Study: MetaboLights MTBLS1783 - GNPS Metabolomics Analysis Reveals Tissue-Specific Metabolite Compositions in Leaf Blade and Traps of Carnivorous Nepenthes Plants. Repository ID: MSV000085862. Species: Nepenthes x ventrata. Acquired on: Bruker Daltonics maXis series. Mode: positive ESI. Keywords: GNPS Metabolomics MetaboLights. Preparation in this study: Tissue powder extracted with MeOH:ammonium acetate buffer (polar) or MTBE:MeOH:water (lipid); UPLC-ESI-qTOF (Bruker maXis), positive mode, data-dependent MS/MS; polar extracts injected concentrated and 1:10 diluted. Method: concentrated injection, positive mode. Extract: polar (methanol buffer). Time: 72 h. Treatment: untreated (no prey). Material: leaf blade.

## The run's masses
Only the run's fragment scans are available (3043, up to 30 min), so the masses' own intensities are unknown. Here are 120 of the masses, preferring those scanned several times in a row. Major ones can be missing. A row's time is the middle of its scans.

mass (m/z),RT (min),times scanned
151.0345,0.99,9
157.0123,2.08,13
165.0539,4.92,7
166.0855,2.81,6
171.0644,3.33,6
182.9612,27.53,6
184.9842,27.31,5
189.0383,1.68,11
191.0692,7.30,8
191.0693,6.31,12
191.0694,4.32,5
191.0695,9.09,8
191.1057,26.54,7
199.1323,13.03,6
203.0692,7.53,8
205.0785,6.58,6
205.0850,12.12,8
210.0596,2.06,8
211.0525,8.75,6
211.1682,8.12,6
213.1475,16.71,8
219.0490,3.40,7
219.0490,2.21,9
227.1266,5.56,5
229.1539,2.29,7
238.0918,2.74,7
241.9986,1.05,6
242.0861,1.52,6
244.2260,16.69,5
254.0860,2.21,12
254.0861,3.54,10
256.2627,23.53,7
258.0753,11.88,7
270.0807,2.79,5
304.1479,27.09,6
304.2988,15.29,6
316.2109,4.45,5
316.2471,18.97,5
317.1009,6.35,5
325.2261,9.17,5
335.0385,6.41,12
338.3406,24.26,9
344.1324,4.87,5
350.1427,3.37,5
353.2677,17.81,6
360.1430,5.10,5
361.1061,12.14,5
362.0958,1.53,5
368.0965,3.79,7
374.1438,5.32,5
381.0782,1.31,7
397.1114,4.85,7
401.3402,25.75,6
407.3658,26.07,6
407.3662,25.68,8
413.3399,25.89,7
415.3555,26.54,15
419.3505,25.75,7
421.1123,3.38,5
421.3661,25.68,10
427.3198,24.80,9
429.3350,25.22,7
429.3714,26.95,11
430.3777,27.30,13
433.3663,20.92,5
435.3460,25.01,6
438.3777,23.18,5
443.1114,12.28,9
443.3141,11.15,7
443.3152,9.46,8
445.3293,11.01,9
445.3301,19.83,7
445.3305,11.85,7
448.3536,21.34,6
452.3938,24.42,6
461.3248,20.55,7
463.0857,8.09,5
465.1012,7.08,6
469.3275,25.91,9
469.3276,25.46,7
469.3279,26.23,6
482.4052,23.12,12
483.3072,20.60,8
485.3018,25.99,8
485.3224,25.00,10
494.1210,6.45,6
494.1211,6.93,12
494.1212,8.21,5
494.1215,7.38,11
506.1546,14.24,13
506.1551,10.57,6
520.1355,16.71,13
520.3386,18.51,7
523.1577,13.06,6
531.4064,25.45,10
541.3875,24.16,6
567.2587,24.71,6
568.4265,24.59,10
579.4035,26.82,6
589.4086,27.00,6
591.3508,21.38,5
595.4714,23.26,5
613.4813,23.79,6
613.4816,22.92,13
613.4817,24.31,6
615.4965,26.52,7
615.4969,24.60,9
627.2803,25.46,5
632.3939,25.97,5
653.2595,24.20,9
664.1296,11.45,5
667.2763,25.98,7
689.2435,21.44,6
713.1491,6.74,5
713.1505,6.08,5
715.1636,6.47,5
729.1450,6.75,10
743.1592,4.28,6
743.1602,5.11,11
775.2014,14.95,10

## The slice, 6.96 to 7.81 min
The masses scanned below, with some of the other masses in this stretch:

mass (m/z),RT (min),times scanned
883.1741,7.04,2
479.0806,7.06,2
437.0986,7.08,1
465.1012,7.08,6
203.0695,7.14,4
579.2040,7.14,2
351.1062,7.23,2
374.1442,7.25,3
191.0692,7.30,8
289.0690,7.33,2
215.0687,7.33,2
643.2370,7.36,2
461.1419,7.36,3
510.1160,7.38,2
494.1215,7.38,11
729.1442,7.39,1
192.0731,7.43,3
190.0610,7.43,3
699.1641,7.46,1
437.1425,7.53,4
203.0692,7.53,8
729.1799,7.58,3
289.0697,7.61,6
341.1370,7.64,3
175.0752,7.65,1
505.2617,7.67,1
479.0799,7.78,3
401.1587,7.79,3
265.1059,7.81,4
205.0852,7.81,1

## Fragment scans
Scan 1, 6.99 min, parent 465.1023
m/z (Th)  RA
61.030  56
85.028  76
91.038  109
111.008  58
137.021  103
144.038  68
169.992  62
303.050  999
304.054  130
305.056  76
Fragments: 303.050 C15H11O7+, 91.038 C3H7O3+, 85.028 C4H5O2+. Ion formula C21H21O12+; adduct and structure open. (p = 0.99) Class: Flavonoids.

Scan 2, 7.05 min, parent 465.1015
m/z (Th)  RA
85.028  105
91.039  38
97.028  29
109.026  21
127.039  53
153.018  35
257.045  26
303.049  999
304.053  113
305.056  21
Losses: C6H10O5 (an anhydrohexose) to 303.049. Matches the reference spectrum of Hyperoside. Formula C21H20O12, ion [M+H]+, structure O=c1c(OC2OC(CO)C(O)C(O)C2O)c(-c2ccc(O)c(O)c2)oc2cc(O)cc(O)c12. Ambiguous: Isoquercitroside (O=c1c(OC2OC(C(O)CO)C(O)C2O)c(-c2ccc(O)c(O)c2)oc2cc(O)cc(O)c12) fits too. (Phenylpropanoids and polyketides > Flavonoids)

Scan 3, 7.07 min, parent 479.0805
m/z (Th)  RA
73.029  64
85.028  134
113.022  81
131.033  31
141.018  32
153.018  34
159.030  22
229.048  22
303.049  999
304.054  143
Losses: C6H8O6 (an anhydro-hexuronic acid) to 303.049. Putatively Quercetin-3-O-glucuronide (C21H18O13, [M+H]+): O=C(O)C1OC(Oc2c(-c3ccc(O)c(O)c3)oc3cc(O)cc(O)c3c2=O)C(O)C(O)C1O Regioisomers cannot be ruled out by MS2.

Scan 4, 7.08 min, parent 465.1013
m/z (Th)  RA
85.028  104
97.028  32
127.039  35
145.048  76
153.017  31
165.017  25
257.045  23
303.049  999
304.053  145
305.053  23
Assigned product ions: 303.049 C15H11O7+, 85.028 C4H5O2+. [M+H]+, C21H20O12, O=c1c(OC2OC(CO)C(O)C(O)C2O)c(-c2ccc(O)c(O)c2)oc2cc(O)cc(O)c12, Hyperoside [level 2] Could also be Isoquercitroside (O=c1c(OC2OC(C(O)CO)C(O)C2O)c(-c2ccc(O)c(O)c2)oc2cc(O)cc(O)c12). Compound class: Phenylpropanoids and polyketides > Flavonoids.

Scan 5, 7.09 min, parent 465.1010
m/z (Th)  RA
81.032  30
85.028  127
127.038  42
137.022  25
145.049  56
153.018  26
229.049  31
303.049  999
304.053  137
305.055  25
Peaks explained: 303.049 C15H11O7+, 85.028 C4H5O2+. Putatively Hyperoside (C21H20O12, [M+H]+): O=c1c(OC2OC(CO)C(O)C(O)C2O)c(-c2ccc(O)c(O)c2)oc2cc(O)cc(O)c12 The isomer Isoquercitroside (O=c1c(OC2OC(C(O)CO)C(O)C2O)c(-c2ccc(O)c(O)c2)oc2cc(O)cc(O)c12) fits about as well.

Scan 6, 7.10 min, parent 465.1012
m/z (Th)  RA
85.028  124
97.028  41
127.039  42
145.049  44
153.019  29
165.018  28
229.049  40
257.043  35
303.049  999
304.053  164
Fragment formulas: 303.049 C15H11O7+, 85.028 C4H5O2+. Level 2: Hyperoside | C21H20O12 | [M+H]+ | O=c1c(OC2OC(CO)C(O)C(O)C2O)c(-c2ccc(O)c(O)c2)oc2cc(O)cc(O)c12 The spectrum does not separate it from Isoquercitroside (O=c1c(OC2OC(C(O)CO)C(O)C2O)c(-c2ccc(O)c(O)c2)oc2cc(O)cc(O)c12).

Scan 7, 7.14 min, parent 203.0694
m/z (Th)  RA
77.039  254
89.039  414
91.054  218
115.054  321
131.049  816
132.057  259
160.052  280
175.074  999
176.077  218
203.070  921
Assigned ions: 175.074 C11H11O2+, 131.049 C9H7O+, 115.054 C9H7+, 77.039 C6H5+. Ion formula C12H11O3+; adduct and structure open. (p = 1.00)

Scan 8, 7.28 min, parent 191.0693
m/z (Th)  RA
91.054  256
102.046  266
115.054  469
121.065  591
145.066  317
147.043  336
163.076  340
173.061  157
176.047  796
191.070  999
Assigned ions: 121.065 C8H9O+, 115.054 C9H7+. Ion formula C11H11O3+; adduct and structure open. (p = 1.00)

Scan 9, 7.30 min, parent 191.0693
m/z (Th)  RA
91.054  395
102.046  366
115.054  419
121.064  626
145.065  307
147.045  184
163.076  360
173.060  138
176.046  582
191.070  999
Fragments: 145.065 C10H9O+, 121.064 C8H9O+, 115.054 C9H7+, 91.054 C7H7+. Ion formula C11H11O3+; adduct and structure open. (p = 1.00)

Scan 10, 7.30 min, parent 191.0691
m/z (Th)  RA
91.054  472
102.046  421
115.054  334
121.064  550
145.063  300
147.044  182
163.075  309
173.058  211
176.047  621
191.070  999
Assigned product ions: 173.058 C11H9O2+, 163.075 C10H11O2+, 145.063 C10H9O+, 121.064 C8H9O+, 115.054 C9H7+, 91.054 C7H7+. Ion formula C11H11O3+; adduct and structure open. (p = 1.00)

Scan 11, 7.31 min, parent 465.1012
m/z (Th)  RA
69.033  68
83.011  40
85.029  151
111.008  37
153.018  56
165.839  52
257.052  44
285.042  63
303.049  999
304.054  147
Fragment formulas: 303.049 C15H11O7+, 85.029 C4H5O2+. Ion formula C21H21O12+; adduct and structure open. (p = 1.00) Class: Flavonoids.

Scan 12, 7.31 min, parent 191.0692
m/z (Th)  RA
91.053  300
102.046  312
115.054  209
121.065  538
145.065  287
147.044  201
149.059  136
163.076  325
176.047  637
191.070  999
Fragment formulas: 163.076 C10H11O2+, 147.044 C9H7O2+, 145.065 C10H9O+, 121.065 C8H9O+, 115.054 C9H7+, 91.053 C7H7+. C11H11O3+; most likely C11H10O3 as [M+H]+. No structure assigned. (p = 0.96)

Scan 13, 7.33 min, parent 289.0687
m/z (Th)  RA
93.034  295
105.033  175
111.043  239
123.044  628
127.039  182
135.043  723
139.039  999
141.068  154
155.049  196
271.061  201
Peaks explained: 139.039 C7H7O3+, 135.043 C8H7O2+, 123.044 C7H7O2+, 93.034 C6H5O+. Ion formula C15H13O6+; adduct and structure open. May be an in-source fragment. (p = 1.00)

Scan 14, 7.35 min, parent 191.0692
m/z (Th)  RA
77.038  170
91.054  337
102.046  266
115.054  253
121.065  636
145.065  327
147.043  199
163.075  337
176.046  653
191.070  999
Ion formula C11H11O3+; adduct and structure open. (p = 1.00)

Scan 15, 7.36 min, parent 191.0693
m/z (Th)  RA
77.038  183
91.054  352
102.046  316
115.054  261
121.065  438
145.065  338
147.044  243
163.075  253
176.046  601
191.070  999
Fragment formulas: 145.065 C10H9O+, 121.065 C8H9O+, 91.054 C7H7+. Ion formula C11H11O3+; adduct and structure open. (p = 1.00)

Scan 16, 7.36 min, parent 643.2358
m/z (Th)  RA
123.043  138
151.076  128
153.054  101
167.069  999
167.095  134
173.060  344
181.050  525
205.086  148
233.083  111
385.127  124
Fragments: 181.050 C9H9O4+, 173.060 C11H9O2+, 167.069 C9H11O3+. Ion formula probably C33H39O13+. (p = 0.62) Class: Furanoid lignans.

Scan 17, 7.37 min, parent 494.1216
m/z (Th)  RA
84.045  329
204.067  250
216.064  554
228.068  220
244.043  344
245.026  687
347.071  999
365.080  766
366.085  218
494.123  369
Assigned product ions: 365.080 C16H17N2O6S+, 245.026 C13H9O3S+, 228.068 C10H14NO3S+, 84.045 C4H6NO+. Ion formula probably C21H24N3O9S+. (p = 0.55).
Ranked candidates for C21H23N3O9S [M+H]+:
CC1=C(SCC(NC(=O)CCC(N)C(=O)O)C(=O)NCC(=O)O)C(=O)c2c(O)cccc2C1=O 12%
none of these 88%

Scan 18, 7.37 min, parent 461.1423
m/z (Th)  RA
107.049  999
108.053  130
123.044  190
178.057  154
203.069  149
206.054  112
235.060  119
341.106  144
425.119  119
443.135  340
Ion formula probably C23H25O10+. A better scan would help confirm this. (p = 0.76)

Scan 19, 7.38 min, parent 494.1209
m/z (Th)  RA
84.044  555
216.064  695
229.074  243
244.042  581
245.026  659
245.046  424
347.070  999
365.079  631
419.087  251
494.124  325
Fragments: 419.087 C19H19N2O7S+, 365.079 C16H17N2O6S+, 245.026 C13H9O3S+, 244.042 C13H10NO2S+, 229.074 C7H17O6S+, 84.044 C4H6NO+. Ion formula probably C21H24N3O9S+. (p = 0.55).
Ranked candidates for C21H23N3O9S [M+H]+:
CC1=C(SCC(NC(=O)CCC(N)C(=O)O)C(=O)NCC(=O)O)C(=O)c2c(O)cccc2C1=O 12%
none of these 88%

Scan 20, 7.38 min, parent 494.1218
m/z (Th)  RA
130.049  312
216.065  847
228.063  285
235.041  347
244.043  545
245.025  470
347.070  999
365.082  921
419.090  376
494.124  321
Assigned ions: 419.090 C19H19N2O7S+, 347.070 C16H15N2O5S+, 245.025 C13H9O3S+, 235.041 C12H11O3S+, 216.065 C12H10NO3+, 130.049 C5H8NO3+. Ion formula probably C21H24N3O9S+. (p = 0.55).
Ranked candidates for C21H23N3O9S [M+H]+:
CC1=C(SCC(NC(=O)CCC(N)C(=O)O)C(=O)NCC(=O)O)C(=O)c2c(O)cccc2C1=O 12%
none of these 88%

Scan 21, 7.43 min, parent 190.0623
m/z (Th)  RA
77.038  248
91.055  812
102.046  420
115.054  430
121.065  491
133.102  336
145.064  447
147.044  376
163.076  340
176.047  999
Formula candidates: C7H13NO3P+ 0.44. By mass alone: 121.065 C8H9O+, 115.054 C9H7+, 91.055 C7H7+, 77.038 C6H5+. Possible markers: 91.055 (benzyl or tropylium).

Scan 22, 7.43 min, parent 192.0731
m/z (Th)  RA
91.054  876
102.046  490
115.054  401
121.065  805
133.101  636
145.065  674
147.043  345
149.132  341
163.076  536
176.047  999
Ion formula probably C11H11O3+. The selected precursor is its M+1 isotope peak. (p = 0.81)

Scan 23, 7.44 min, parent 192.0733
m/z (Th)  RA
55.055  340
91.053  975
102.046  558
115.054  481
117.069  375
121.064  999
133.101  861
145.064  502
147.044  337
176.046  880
By mass alone: 115.054 C9H7+, 55.055 C4H7+.

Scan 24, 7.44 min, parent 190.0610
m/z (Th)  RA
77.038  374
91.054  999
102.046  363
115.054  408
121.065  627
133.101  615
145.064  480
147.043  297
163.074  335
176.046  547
By mass alone: 121.065 C8H9O+, 115.054 C9H7+, 91.054 C7H7+, 77.038 C6H5+. Possible markers: 91.054 (benzyl or tropylium).

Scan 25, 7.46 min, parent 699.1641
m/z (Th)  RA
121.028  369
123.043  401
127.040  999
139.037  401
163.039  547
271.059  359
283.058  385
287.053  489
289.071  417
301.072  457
Assigned product ions: 287.053 C15H11O6+, 163.039 C9H7O3+. C37H31O14+; most likely C37H30O14 as [M+H]+. No structure assigned. (p = 0.92)

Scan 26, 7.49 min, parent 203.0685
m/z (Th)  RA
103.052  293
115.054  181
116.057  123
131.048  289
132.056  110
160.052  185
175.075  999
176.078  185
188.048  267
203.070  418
Ion formula probably C12H11O3+. A better scan would help confirm this. (p = 0.85)

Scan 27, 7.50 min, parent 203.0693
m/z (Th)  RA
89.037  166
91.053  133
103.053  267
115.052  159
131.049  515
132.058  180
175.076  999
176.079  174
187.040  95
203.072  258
Ion formula probably C12H11O3+. A better scan would help confirm this.

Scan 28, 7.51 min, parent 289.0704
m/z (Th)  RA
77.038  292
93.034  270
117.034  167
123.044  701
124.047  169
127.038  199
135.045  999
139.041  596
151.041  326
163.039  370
Ion formula C15H13O6+; adduct and structure open. A better scan would help confirm this. (p = 0.98)

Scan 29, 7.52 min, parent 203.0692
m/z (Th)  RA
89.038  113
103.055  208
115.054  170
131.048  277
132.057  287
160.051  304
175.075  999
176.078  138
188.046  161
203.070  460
Assigned ions: 175.075 C11H11O2+, 131.048 C9H7O+, 115.054 C9H7+, 103.055 C8H7+. Ion formula C12H11O3+; adduct and structure open. (p = 1.00)

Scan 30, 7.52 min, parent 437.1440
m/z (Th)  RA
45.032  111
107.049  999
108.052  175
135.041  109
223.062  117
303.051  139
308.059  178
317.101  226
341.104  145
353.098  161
Ion formula probably C21H25O10+.

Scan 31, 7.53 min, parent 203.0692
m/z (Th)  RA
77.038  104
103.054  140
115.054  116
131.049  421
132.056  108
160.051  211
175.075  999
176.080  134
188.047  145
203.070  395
Fragments: 175.075 C11H11O2+, 131.049 C9H7O+. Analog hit: 3,4-Dimethoxycinnamic acid | COc1ccc(C=CC(=O)O)cc1OC | [M+H-H2O]+ | delta +12.0000 | +C. Ion formula C12H11O3+. The scaffold is a hypothesis.

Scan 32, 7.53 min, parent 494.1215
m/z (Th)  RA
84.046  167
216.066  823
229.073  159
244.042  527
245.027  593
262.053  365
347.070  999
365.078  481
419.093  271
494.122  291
Peaks explained: 365.078 C16H17N2O6S+, 244.042 C13H10NO2S+, 229.073 C7H17O6S+. C21H24N3O9S+; most likely C21H23N3O9S as [M+H]+. No structure assigned. (p = 0.78). Class: Carboxylic acids and derivatives.
Ranked candidates for C21H23N3O9S [M+H]+:
CC1=C(SCC(NC(=O)CCC(N)C(=O)O)C(=O)NCC(=O)O)C(=O)c2c(O)cccc2C1=O 50%
none of these 50%

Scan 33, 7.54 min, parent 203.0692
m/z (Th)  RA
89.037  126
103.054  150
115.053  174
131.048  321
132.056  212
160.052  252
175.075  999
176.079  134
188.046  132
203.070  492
Assigned product ions: 175.075 C11H11O2+, 131.048 C9H7O+. Ion formula C12H11O3+; adduct and structure open. (p = 1.00)

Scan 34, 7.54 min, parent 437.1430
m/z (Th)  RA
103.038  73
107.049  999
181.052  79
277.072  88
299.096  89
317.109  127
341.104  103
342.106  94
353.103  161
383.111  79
[M+H]+ of C21H24O10; a weak lead is Nothofagin, O=C(CCc1ccc(O)cc1)c1c(O)cc(O)c(C2OC(CO)C(O)C(O)C2O)c1O or something close to it. A better scan would help confirm this. (p = 0.54).
Ranked candidates for C21H24O10 [M+H]+:
Nothofagin, O=C(CCc1ccc(O)cc1)c1c(O)cc(O)c(C2OC(CO)C(O)C(O)C2O)c1O 17%
Phloridzin, O=C(CCc1ccc(O)cc1)c1c(O)cc(O)cc1OC1OC(CO)C(O)C(O)C1O 16%
none of these 67%

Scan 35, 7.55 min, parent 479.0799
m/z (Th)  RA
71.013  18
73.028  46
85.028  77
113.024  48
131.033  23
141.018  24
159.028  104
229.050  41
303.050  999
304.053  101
Fragment formulas: 303.050 C15H11O7+, 159.028 C6H7O5+, 113.024 C5H5O3+, 85.028 C4H5O2+. Neutral formula C21H18O13 ([M+H]+); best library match Quercetin-3-O-glucuronide, SMILES O=C(O)C1OC(Oc2c(-c3ccc(O)c(O)c3)oc3cc(O)cc(O)c3c2=O)C(O)C(O)C1O. No standard was run, so an isomer is possible.

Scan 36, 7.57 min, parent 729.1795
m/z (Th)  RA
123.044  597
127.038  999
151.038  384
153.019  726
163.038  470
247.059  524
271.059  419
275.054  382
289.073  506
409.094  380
Peaks explained: 271.059 C15H11O5+, 247.059 C13H11O5+, 163.038 C9H7O3+, 153.019 C7H5O4+, 127.038 C6H7O3+, 123.044 C7H7O2+. C38H33O15+; most likely C38H32O15 as [M+H]+. No structure assigned. (p = 0.96)

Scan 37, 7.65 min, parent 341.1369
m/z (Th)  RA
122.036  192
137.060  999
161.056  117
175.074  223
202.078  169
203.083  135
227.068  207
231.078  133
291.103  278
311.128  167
Fragments: 311.128 C19H19O4+, 175.074 C11H11O2+, 137.060 C8H9O2+. Ion formula C20H21O5+; adduct and structure open. (p = 0.99)

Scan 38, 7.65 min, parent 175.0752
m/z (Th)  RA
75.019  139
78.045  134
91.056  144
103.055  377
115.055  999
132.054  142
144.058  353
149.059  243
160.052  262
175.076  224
Peaks explained: 149.059 C9H9O2+, 115.055 C9H7+. C11H11O2+; most likely C11H10O2 as [M+H]+. No structure assigned. (p = 0.87).
Ranked candidates:
4-Methoxy-1-naphthol, COc1ccc(O)c2ccccc12 as [M+H]+ 13%
9-methoxy-1-benzoxepine, COc1cccc2c1OC=CC=C2 as [M+H]+ 5%
Dehydrozingerone, COc1cc(C=CC(C)=O)ccc1O as [M+H-H2O]+ 4%
none of these 78%

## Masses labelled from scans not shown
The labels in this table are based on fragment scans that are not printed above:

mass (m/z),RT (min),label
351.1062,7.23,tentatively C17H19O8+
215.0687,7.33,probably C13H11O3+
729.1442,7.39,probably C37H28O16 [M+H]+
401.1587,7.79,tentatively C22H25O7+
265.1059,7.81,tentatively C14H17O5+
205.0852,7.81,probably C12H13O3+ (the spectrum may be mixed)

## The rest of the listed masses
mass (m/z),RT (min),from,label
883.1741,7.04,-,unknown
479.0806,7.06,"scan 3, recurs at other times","putatively Quercetin-3-O-glucuronide or an isomer, C21H18O13 [M+H]+ (perhaps background, or a peak's tail)"
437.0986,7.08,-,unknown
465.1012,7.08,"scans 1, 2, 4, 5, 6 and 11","putatively Hyperoside or an isomer, C21H20O12 [M+H]+"
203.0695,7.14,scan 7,C12H11O3+
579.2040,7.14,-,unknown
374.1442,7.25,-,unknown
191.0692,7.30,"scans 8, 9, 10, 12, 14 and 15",probably C11H10O3 [M+H]+
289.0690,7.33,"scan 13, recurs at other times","C15H13O6+ (perhaps background, or a peak's tail)"
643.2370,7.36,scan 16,tentatively C33H39O13+
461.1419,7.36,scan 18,tentatively C23H25O10+
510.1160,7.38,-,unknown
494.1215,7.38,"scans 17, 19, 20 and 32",probably C21H23N3O9S [M+H]+
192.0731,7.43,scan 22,perhaps an isotope peak of C11H11O3+
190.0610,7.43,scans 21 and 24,unknown
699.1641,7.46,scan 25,probably C37H30O14 [M+H]+
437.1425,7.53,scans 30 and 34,"tentatively Nothofagin or an isomer, C21H24O10 [M+H]+"
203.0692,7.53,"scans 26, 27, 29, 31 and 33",tentatively C12H11O3+
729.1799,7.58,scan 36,probably C38H32O15 [M+H]+
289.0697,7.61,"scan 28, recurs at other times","probably C15H13O6+ (perhaps background, or a peak's tail)"
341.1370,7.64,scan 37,C20H21O5+
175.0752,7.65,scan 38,probably C11H10O2 [M+H]+
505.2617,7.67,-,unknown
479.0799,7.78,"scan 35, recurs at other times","putatively Quercetin-3-O-glucuronide or an isomer, C21H18O13 [M+H]+ (perhaps background, or a peak's tail)"